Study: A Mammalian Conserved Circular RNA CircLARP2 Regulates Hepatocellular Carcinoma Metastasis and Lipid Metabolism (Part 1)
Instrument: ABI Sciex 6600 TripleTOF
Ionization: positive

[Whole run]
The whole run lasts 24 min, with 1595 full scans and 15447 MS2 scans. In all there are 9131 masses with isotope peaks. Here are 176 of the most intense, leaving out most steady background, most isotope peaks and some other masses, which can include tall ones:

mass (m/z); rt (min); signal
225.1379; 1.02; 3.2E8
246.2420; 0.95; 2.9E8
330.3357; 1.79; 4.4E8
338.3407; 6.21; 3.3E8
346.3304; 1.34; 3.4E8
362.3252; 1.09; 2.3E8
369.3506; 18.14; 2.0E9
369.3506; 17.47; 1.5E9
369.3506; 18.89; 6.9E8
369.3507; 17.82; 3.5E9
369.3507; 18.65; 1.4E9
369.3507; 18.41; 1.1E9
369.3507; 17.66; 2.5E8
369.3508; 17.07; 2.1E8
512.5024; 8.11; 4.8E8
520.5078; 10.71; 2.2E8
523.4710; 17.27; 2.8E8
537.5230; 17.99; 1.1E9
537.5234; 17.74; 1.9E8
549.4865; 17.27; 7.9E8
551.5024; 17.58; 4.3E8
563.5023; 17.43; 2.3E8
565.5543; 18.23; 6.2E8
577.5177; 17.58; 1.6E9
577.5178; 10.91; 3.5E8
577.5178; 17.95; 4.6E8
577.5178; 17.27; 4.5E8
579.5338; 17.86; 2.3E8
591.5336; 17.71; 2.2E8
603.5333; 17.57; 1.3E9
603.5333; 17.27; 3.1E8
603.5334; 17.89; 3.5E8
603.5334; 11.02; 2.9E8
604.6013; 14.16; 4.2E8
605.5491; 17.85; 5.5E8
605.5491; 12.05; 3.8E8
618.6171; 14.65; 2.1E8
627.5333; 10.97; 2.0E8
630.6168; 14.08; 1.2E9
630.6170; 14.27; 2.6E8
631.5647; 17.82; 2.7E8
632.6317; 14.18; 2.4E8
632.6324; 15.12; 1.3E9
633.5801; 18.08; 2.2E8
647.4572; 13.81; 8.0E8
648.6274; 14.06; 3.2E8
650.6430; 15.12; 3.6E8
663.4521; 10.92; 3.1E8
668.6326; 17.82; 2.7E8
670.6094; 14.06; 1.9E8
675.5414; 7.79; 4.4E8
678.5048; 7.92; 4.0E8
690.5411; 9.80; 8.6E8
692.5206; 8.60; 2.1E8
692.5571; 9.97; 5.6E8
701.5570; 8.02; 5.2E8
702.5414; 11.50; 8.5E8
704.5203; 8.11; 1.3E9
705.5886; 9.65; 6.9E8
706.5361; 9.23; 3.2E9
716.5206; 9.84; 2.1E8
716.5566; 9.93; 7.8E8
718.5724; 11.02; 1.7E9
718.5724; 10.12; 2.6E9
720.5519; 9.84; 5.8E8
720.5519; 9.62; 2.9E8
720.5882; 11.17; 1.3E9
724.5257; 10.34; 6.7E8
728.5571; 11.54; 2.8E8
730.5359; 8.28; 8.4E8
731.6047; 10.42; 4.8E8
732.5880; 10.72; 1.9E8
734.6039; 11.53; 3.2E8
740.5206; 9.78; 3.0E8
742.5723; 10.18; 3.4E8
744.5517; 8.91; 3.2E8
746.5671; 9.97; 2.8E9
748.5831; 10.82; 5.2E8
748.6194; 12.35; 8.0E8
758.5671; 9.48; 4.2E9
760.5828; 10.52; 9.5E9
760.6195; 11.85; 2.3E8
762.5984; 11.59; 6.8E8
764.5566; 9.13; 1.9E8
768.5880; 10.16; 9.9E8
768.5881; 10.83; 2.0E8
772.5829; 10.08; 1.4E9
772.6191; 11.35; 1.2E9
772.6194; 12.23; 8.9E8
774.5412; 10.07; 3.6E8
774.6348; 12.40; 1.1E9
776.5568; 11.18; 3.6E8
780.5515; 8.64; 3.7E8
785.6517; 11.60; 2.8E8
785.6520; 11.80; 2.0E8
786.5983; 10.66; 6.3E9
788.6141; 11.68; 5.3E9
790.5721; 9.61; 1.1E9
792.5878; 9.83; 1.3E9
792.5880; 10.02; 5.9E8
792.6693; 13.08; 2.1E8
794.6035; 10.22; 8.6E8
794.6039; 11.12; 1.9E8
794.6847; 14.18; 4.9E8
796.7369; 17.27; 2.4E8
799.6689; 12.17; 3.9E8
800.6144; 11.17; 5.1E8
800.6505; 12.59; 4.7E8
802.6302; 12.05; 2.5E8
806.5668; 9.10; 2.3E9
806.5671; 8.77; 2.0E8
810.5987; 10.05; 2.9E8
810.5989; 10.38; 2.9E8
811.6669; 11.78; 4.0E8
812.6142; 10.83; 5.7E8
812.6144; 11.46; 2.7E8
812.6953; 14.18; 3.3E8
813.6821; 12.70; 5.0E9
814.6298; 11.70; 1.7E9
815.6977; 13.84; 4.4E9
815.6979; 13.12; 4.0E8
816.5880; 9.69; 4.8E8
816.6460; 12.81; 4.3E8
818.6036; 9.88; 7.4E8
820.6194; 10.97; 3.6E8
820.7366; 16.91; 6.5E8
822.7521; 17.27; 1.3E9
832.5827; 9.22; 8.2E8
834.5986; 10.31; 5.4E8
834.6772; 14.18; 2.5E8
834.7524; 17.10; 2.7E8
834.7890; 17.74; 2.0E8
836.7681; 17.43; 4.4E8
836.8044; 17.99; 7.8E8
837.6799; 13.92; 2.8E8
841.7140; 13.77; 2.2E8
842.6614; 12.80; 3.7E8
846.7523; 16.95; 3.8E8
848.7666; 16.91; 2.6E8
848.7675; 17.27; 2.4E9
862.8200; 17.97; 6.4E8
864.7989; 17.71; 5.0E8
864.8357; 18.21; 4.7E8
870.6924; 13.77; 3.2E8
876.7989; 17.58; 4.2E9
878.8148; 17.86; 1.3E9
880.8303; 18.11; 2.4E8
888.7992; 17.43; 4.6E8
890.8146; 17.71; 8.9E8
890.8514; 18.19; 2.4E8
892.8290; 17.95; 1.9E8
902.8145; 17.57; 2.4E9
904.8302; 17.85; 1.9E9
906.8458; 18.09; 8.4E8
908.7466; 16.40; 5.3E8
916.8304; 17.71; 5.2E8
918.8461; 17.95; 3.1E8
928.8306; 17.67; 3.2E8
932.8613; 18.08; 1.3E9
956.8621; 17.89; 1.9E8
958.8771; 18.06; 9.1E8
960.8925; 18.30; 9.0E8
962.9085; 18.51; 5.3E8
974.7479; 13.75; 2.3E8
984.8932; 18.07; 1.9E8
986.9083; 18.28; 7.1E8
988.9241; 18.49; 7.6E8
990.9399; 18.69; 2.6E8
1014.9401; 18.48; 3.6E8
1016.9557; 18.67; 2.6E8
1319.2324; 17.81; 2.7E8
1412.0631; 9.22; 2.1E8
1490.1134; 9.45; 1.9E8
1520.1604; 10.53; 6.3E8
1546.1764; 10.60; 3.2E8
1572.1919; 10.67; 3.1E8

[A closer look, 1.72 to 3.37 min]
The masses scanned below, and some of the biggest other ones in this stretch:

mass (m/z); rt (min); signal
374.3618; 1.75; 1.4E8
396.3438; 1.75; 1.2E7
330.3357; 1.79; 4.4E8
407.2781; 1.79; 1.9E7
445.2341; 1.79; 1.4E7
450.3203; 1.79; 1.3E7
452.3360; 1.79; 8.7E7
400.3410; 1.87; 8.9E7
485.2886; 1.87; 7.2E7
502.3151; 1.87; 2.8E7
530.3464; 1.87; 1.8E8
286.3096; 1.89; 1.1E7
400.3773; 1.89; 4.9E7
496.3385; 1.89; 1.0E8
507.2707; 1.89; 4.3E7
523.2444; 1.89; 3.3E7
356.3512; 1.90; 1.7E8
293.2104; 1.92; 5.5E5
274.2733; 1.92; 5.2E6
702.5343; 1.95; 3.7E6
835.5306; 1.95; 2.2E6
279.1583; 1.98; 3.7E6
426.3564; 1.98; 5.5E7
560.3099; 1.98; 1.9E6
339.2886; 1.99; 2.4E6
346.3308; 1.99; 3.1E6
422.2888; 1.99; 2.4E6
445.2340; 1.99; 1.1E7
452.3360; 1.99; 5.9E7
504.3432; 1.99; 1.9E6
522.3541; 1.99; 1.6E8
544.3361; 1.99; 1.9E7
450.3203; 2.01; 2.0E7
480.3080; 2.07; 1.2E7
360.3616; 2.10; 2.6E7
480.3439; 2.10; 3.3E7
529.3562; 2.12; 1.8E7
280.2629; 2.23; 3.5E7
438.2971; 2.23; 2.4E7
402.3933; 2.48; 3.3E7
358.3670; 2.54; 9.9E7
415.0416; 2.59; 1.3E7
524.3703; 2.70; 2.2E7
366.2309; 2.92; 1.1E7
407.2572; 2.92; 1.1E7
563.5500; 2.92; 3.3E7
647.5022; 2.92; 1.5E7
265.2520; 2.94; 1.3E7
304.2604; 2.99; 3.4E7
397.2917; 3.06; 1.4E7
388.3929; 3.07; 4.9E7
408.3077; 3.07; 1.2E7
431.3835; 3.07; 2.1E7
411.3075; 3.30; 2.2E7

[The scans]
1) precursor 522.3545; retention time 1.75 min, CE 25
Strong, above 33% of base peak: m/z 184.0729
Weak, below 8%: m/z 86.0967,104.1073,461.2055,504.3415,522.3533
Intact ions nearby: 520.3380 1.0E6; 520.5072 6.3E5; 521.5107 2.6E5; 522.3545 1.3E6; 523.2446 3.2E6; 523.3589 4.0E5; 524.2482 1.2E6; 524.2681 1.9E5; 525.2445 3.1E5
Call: Ion formula C26H53NO7P+; adduct and structure open. Class: Glycerophospholipids.
Peaks:
522.3533 = C26H53NO7P+ (precursor)
184.0729 = C5H15NO4P+

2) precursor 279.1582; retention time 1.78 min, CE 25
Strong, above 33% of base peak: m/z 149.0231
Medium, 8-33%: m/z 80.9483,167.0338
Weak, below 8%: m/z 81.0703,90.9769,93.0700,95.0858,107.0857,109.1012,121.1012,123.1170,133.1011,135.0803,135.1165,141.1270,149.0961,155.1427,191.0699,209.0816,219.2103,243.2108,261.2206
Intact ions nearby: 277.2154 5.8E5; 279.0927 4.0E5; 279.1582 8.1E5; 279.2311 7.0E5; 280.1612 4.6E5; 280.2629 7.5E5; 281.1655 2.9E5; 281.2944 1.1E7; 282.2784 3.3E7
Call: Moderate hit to Dibutyl phthalate, CCCCOC(=O)c1ccccc1C(=O)OCCCC; C16H22O4 as [M+H]+. The formula is firmer than the structure. Belongs to Benzenoids / Benzene and substituted derivatives.
Peaks:
167.0338 = C8H7O4+ (loss of C8H16)
149.0231 = C8H5O3+ (loss of C8H18O)
135.1165 = C10H15+ (loss of C6H8O4)
133.1011 = C10H13+ (loss of C6H10O4)
123.1170 = C9H15+ (loss of C7H8O4)
121.1012 = C9H13+ (loss of C7H10O4)
109.1012 = C8H13+ (loss of C8H10O4)
95.0858 = C7H11+ (loss of C9H12O4)
93.0700 = C7H9+ (loss of C9H14O4)
81.0703 = C6H9+ (loss of C10H14O4)

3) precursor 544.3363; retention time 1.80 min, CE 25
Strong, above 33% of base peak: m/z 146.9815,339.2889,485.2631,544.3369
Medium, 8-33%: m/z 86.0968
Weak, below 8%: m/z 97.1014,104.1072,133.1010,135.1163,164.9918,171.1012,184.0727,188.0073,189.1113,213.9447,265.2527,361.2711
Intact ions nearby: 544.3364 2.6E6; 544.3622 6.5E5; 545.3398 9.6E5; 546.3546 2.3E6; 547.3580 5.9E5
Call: Comes out with scan 1, and together they fit one molecule, C26H52NO7P, as [M+H]+ there and [M+Na]+ here. So this ion is probably C26H52NNaO7P+.
Peaks:
544.3369 = C26H52NNaO7P+ (precursor)
485.2631 = C23H43NaO7P+ (loss of C3H9N)
361.2711 = C21H38NaO3+ (loss of C5H14NO4P)
339.2889 = C21H39O3+
146.9815 = C2H5NaO4P+
133.1010 = C10H13+
104.1072 = C5H14NO+
86.0968 = C5H12N+

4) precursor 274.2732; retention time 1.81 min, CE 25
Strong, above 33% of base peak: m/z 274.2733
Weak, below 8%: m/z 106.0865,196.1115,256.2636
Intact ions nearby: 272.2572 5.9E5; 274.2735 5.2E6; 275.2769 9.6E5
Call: Ion formula C16H36NO2+; adduct and structure open.
Peaks:
274.2733 = C16H36NO2+ (precursor)
256.2636 = C16H34NO+ (loss of H2O)
106.0865 = C4H12NO2+ (loss of C12H24)

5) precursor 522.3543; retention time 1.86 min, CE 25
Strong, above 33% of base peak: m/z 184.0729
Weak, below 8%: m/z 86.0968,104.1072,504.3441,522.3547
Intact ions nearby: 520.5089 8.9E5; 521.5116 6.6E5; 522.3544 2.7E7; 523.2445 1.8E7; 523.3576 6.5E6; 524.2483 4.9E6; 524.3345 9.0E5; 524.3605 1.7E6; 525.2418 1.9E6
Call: Appears at about the same time as scan 3, and together they fit one molecule, C26H52NO7P, as [M+Na]+ there and [M+H]+ here. That would make the ion C26H53NO7P+.
Peaks:
522.3547 = C26H53NO7P+ (precursor)
184.0729 = C5H15NO4P+

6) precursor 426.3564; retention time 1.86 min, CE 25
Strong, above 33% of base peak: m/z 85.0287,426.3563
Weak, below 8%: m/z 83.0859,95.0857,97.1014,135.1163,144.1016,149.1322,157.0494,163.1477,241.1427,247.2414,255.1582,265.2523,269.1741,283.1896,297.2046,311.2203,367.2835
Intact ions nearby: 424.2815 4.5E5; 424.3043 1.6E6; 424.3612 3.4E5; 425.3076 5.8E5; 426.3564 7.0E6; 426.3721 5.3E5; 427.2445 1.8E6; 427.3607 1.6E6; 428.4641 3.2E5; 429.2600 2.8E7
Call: [M+H]+ of CAR 18:1, C25H47NO4; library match, given at the level the spectrum supports. Belongs to acylcarnitine.
Peaks:
426.3563 = C25H48NO4+ (precursor)
367.2835 = C22H39O4+ (loss of C3H9N)
283.1896 = C16H27O4+ (loss of C9H21N)
269.1741 = C15H25O4+ (loss of C10H23N)
265.2523 = C18H33O+ (loss of C7H15NO3)
247.2414 = C18H31+ (loss of C7H17NO4)
241.1427 = C13H21O4+ (loss of C12H27N)
144.1016 = C7H14NO2+
135.1163 = C10H15+
95.0857 = C7H11+
85.0287 = C4H5O2+

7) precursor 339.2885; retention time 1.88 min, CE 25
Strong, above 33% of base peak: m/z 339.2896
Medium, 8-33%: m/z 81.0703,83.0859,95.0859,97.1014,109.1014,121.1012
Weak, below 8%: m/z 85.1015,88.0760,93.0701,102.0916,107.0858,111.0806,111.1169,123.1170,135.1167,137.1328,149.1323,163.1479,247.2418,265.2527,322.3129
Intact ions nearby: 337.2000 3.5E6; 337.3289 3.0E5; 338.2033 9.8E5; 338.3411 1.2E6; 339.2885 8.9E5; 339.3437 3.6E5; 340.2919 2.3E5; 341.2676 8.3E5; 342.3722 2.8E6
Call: Comes out with scan 3, which has this ion among its fragments, so it may be a piece formed before the scan. From this scan alone: Ion formula C21H39O3+; adduct and structure open. Class: Glycerolipids. May be an in-source fragment.
Peaks:
339.2896 = C21H39O3+ (precursor)
265.2527 = C18H33O+ (loss of C3H6O2)
247.2418 = C18H31+ (loss of C3H8O3)
163.1479 = C12H19+ (loss of C9H20O3)
149.1323 = C11H17+ (loss of C10H22O3)
137.1328 = C10H17+
135.1167 = C10H15+
123.1170 = C9H15+
121.1012 = C9H13+
111.1169 = C8H15+
111.0806 = C7H11O+
109.1014 = C8H13+
107.0858 = C8H11+
97.1014 = C7H13+
95.0859 = C7H11+
93.0701 = C7H9+
85.1015 = C6H13+
83.0859 = C6H11+
81.0703 = C6H9+

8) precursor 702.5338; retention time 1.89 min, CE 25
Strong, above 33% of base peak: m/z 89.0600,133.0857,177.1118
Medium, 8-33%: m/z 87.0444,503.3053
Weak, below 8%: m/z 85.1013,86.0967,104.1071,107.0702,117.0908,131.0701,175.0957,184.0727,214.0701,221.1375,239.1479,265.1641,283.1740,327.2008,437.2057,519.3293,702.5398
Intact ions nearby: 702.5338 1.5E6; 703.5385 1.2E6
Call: Ion formula probably C35H76NO12+.
Candidates for C35H72O12 [M+NH4]+, with the chance of each:
CCCCCCCCCCCCCOCCOCCOCCOCCOCCOCCOCCOCCOCCOCCOCCO 0.41
not listed 0.59
Peaks:
702.5398 = C35H76NO12+ (precursor)
503.3053 = C22H47O12+ (loss of C13H29N)
221.1375 = C10H21O5+
177.1118 = C8H17O4+
133.0857 = C6H13O3+
131.0701 = C6H11O3+
89.0600 = C4H9O2+
87.0444 = C4H7O2+

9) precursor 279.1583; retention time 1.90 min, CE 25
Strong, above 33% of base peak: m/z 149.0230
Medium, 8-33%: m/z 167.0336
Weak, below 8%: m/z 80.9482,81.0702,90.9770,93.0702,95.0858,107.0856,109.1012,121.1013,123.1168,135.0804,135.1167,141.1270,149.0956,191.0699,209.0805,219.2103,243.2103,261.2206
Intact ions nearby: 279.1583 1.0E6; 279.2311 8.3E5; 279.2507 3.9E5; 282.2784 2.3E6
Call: [M+H]+ of C16H22O4; a weak lead is Dibutyl phthalate, CCCCOC(=O)c1ccccc1C(=O)OCCCC or something close to it. The spectrum may be mixed.
Peaks:
167.0336 = C8H7O4+ (loss of C8H16)
149.0230 = C8H5O3+ (loss of C8H18O)

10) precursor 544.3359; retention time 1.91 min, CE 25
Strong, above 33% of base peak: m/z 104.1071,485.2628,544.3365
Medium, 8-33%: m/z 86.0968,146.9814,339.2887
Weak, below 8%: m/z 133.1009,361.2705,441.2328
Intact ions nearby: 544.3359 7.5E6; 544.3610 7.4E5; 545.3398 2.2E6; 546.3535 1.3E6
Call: Appears at about the same time as scan 1, and the two masses fit one molecule, C26H52NO7P, as [M+H]+ there and [M+Na]+ here. C26H52NO7P, seen as [M+Na]+: LPC 18:1. The chain is known only by its carbons and double bonds.
Peaks:
544.3365 = C26H52NNaO7P+ (precursor)
485.2628 = C23H43NaO7P+ (loss of C3H9N)
339.2887 = C21H39O3+
146.9814 = C2H5NaO4P+
104.1071 = C5H14NO+
86.0968 = C5H12N+

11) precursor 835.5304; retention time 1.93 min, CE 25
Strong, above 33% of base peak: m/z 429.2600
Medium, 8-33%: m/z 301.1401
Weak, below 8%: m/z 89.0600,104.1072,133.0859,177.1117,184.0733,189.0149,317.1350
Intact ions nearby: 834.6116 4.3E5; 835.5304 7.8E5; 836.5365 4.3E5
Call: Ion formula probably C48H76NaO10+.
Peaks:
429.2600 = C24H38NaO5+

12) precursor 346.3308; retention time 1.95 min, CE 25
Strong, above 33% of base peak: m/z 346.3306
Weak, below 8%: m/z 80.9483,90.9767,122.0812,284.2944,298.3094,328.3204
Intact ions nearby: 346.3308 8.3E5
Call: Likely formula C20H43NO3 ([M+H]+, ion C20H44NO3+).

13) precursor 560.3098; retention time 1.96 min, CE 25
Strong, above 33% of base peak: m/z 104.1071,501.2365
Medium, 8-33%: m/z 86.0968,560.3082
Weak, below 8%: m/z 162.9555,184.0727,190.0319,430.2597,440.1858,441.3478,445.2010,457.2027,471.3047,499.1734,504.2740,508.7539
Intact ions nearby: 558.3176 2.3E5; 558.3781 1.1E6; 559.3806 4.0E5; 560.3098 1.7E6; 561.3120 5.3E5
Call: Appears at about the same time as scan 10, and together they fit one molecule, C26H52NO7P, as [M+Na]+ there and [M+K]+ here. Probably LPC 18:1, C26H52NO7P, as [M+K]+.
Peaks:
560.3082 = C26H52KNO7P+ (precursor)
501.2365 = C23H43KO7P+ (loss of C3H9N)
104.1071 = C5H14NO+
86.0968 = C5H12N+

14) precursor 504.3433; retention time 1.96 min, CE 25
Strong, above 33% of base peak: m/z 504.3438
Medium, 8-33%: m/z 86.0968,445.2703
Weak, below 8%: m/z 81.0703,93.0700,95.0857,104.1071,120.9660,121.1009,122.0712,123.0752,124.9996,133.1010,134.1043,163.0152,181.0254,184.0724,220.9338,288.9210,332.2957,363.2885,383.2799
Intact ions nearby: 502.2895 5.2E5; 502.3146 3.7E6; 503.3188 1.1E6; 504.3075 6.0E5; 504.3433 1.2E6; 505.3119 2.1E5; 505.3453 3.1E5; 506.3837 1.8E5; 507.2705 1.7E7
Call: Likely formula C28H47N4O2S ([M]+, ion C28H47N4O2S+). Class: Diazines. What was isolated is the M+1 isotope of that ion.

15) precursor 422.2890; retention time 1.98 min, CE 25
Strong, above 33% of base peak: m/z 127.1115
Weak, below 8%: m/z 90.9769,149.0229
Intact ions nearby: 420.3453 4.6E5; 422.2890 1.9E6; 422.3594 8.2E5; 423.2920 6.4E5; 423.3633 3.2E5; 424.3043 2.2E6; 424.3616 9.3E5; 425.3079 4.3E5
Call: Ion formula probably C24H40NO5+.
Peaks:
127.1115 = C8H15O+

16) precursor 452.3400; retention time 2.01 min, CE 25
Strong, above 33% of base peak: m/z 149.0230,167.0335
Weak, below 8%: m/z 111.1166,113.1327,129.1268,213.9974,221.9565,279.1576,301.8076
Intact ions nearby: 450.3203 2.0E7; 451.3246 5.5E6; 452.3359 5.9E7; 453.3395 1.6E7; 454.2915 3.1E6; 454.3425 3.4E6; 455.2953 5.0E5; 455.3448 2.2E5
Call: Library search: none. Tentative formulas, best first: C23H50NO5S+, score 0.73. Small ions: 149.0230 C8H5O3+. Often a marker: 149.0230 (phthalate); isomers are possible.

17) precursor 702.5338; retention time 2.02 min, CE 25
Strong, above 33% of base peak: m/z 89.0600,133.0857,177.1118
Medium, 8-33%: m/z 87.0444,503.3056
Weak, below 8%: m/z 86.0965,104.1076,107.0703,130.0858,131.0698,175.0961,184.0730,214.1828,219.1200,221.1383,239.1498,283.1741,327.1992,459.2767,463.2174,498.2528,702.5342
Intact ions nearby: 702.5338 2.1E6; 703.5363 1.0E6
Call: Likely formula C35H72O12 ([M+NH4]+, ion C35H76NO12+). Class: Organooxygen compounds.
Candidates for C35H72O12 [M+NH4]+, with the chance of each:
CCCCCCCCCCCCCOCCOCCOCCOCCOCCOCCOCCOCCOCCOCCOCCO 0.46
CC(C)CCCCCCCCCCOCCOCCOCCOCCOCCOCCOCCOCCOCCOCCOCCO 0.04
not listed 0.50
Peaks:
702.5342 = C35H76NO12+ (precursor)
503.3056 = C22H47O12+ (loss of C13H29N)
221.1383 = C10H21O5+
177.1118 = C8H17O4+
133.0857 = C6H13O3+
131.0698 = C6H11O3+
89.0600 = C4H9O2+
87.0444 = C4H7O2+

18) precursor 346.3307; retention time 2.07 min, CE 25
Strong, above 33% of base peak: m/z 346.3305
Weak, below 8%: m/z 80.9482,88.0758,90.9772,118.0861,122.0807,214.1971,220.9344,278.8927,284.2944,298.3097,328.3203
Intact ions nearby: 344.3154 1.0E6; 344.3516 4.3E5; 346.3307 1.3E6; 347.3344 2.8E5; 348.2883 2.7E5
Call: Likely formula C20H43NO3 ([M+H]+, ion C20H44NO3+).
Candidates for C20H43NO3 [M+H]+, with the chance of each:
N,N-bis(2-hydroxyethyl)hexadecan-1-amine oxide, CCCCCCCCCCCCCCCC[N+]([O-])(CCO)CCO 0.46
not listed 0.54
Peaks:
346.3305 = C20H44NO3+ (precursor)
328.3203 = C20H42NO2+ (loss of H2O)
298.3097 = C19H40NO+ (loss of CH4O2)
284.2944 = C18H38NO+ (loss of C2H6O2)
122.0807 = C4H12NO3+
118.0861 = C5H12NO2+
88.0758 = C4H10NO+

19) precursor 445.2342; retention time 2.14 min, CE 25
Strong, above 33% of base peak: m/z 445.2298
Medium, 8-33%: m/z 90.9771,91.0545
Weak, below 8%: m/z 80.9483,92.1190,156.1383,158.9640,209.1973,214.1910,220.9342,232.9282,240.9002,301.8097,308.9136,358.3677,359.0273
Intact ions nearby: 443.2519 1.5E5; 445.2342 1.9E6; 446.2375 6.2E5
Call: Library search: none. Formula: undetermined. Small ions: 156.1383 C9H18NO+, 91.0545 C7H7+. Often a marker: 91.0545 (benzyl or tropylium); isomers are possible.

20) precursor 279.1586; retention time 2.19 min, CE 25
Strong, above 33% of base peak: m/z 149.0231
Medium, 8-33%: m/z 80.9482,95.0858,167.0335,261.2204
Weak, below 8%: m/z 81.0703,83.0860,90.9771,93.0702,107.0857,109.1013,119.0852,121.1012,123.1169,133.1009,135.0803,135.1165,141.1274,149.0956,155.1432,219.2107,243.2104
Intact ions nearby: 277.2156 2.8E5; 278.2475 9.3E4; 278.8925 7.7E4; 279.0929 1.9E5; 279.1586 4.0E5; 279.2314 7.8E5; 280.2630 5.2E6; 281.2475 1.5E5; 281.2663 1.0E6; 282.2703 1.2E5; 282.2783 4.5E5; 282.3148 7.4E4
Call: Likely formula C16H22O4 ([M+H]+, ion C16H23O4+). Class: Benzene and substituted derivatives. The spectrum may be mixed.
Candidates for C16H22O4 [M+H]+, with the chance of each:
Dibutyl phthalate, CCCCOC(=O)c1ccccc1C(=O)OCCCC 0.12
not listed 0.88
Peaks:
167.0335 = C8H7O4+ (loss of C8H16)
149.0231 = C8H5O3+ (loss of C8H18O)
121.1012 = C9H13+ (loss of C7H10O4)
109.1013 = C8H13+ (loss of C8H10O4)
95.0858 = C7H11+ (loss of C9H12O4)
81.0703 = C6H9+ (loss of C10H14O4)

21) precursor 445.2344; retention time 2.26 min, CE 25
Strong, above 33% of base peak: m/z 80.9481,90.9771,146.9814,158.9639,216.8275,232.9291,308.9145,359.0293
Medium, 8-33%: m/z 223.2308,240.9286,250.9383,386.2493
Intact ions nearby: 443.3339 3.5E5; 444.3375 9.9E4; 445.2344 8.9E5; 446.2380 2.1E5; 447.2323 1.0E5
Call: Ion formula C24H38KO5+; adduct and structure open. This ion alone may not settle the call.

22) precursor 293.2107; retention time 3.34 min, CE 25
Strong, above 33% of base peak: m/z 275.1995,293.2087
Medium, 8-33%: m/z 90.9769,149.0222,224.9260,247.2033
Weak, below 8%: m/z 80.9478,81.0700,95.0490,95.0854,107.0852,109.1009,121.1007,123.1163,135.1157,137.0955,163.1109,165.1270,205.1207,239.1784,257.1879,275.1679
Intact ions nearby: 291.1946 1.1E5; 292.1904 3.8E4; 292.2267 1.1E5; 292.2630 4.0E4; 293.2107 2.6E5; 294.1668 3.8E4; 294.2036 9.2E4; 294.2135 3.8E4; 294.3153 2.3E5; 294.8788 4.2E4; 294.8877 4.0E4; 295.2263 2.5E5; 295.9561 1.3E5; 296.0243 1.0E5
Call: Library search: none. Formula: undetermined. Small ions: 165.1270 C11H17O+, 109.1009 C8H13+, 107.0852 C8H11+, 95.0854 C7H11+, 95.0490 C6H7O+, 81.0700 C6H9+.

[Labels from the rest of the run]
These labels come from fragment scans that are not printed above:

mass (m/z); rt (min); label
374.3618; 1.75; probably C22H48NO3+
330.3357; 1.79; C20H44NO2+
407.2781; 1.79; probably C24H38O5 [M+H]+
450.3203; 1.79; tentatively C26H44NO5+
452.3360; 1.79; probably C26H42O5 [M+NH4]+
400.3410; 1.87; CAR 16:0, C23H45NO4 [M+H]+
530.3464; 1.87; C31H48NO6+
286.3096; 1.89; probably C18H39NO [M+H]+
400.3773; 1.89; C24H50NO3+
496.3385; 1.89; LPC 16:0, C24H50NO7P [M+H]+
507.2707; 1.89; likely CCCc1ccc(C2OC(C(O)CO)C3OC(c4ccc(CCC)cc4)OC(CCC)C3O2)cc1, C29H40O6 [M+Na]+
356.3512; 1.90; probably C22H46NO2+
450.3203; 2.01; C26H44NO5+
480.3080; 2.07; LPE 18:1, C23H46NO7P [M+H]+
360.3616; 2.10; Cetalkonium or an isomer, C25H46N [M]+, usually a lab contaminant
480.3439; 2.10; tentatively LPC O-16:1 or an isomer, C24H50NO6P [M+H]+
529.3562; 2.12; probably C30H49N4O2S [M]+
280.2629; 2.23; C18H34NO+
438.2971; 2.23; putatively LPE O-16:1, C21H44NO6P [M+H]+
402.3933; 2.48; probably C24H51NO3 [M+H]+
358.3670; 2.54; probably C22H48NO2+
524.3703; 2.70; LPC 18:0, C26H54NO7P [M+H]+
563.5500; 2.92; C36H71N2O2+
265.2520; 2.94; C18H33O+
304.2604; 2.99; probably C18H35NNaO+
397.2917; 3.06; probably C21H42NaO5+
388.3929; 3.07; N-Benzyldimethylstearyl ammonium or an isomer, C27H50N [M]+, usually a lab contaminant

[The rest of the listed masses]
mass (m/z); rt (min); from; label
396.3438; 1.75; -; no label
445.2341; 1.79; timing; probably [M+K]+ of the molecule that gives 407.2781 (C24H38O5)
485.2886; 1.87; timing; probably [M+H]+ of the molecule that gives 507.2707 (C29H40O6)
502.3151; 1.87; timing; probably [M+NH4]+ of the molecule that gives 507.2707 (C29H40O6)
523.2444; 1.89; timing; probably [M+K]+ of the molecule that gives 507.2707 (C29H40O6)
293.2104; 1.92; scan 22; no label
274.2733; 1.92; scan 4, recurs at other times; C16H36NO2+ (perhaps background, or a peak's tail)
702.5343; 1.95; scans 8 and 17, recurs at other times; probably C35H72O12 [M+NH4]+ (perhaps background, or a peak's tail)
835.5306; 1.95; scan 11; tentatively C48H76NaO10+
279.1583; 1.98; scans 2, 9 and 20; tentatively Dibutyl phthalate or an isomer, C16H22O4 [M+H]+, usually a lab contaminant
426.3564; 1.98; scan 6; putatively CAR 18:1, C25H47NO4 [M+H]+
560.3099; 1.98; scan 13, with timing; probably [M+K]+ of the molecule that gives 544.3361 (putatively LPC 18:1)
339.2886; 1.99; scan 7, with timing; C21H39O3+, probably an in-source fragment of the molecule that gives 544.3361 (putatively LPC 18:1)
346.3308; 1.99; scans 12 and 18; probably C20H43NO3 [M+H]+
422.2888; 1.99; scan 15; tentatively C24H40NO5+
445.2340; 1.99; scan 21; probably C24H38KO5+
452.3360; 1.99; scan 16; no label
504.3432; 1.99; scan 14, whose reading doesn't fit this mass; no label
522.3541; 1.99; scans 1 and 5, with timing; probably [M+H]+ of the molecule that gives 544.3361 (putatively LPC 18:1)
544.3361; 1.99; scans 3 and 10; putatively LPC 18:1, C26H52NO7P [M+Na]+
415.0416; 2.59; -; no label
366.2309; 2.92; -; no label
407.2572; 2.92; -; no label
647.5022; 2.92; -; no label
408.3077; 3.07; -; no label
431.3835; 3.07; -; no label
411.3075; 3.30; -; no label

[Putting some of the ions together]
- At 1.79 min, 2 masses probably come from one molecule, C24H38O5: 407.2781 [M+H]+ and 445.2341 [M+K]+.
- At 1.89 min, 4 masses probably come from one molecule, likely CCCc1ccc(C2OC(C(O)CO)C3OC(c4ccc(CCC)cc4)OC(CCC)C3O2)cc1 (C29H40O6): 507.2707 [M+Na]+, 485.2886 [M+H]+, 502.3151 [M+NH4]+ and 523.2444 [M+K]+.
- At 1.99 min, 4 masses probably come from one molecule, putatively LPC 18:1 (C26H52NO7P): 544.3361 [M+Na]+, 522.3541 [M+H]+, 560.3099 [M+K]+ and 339.2886 fragment.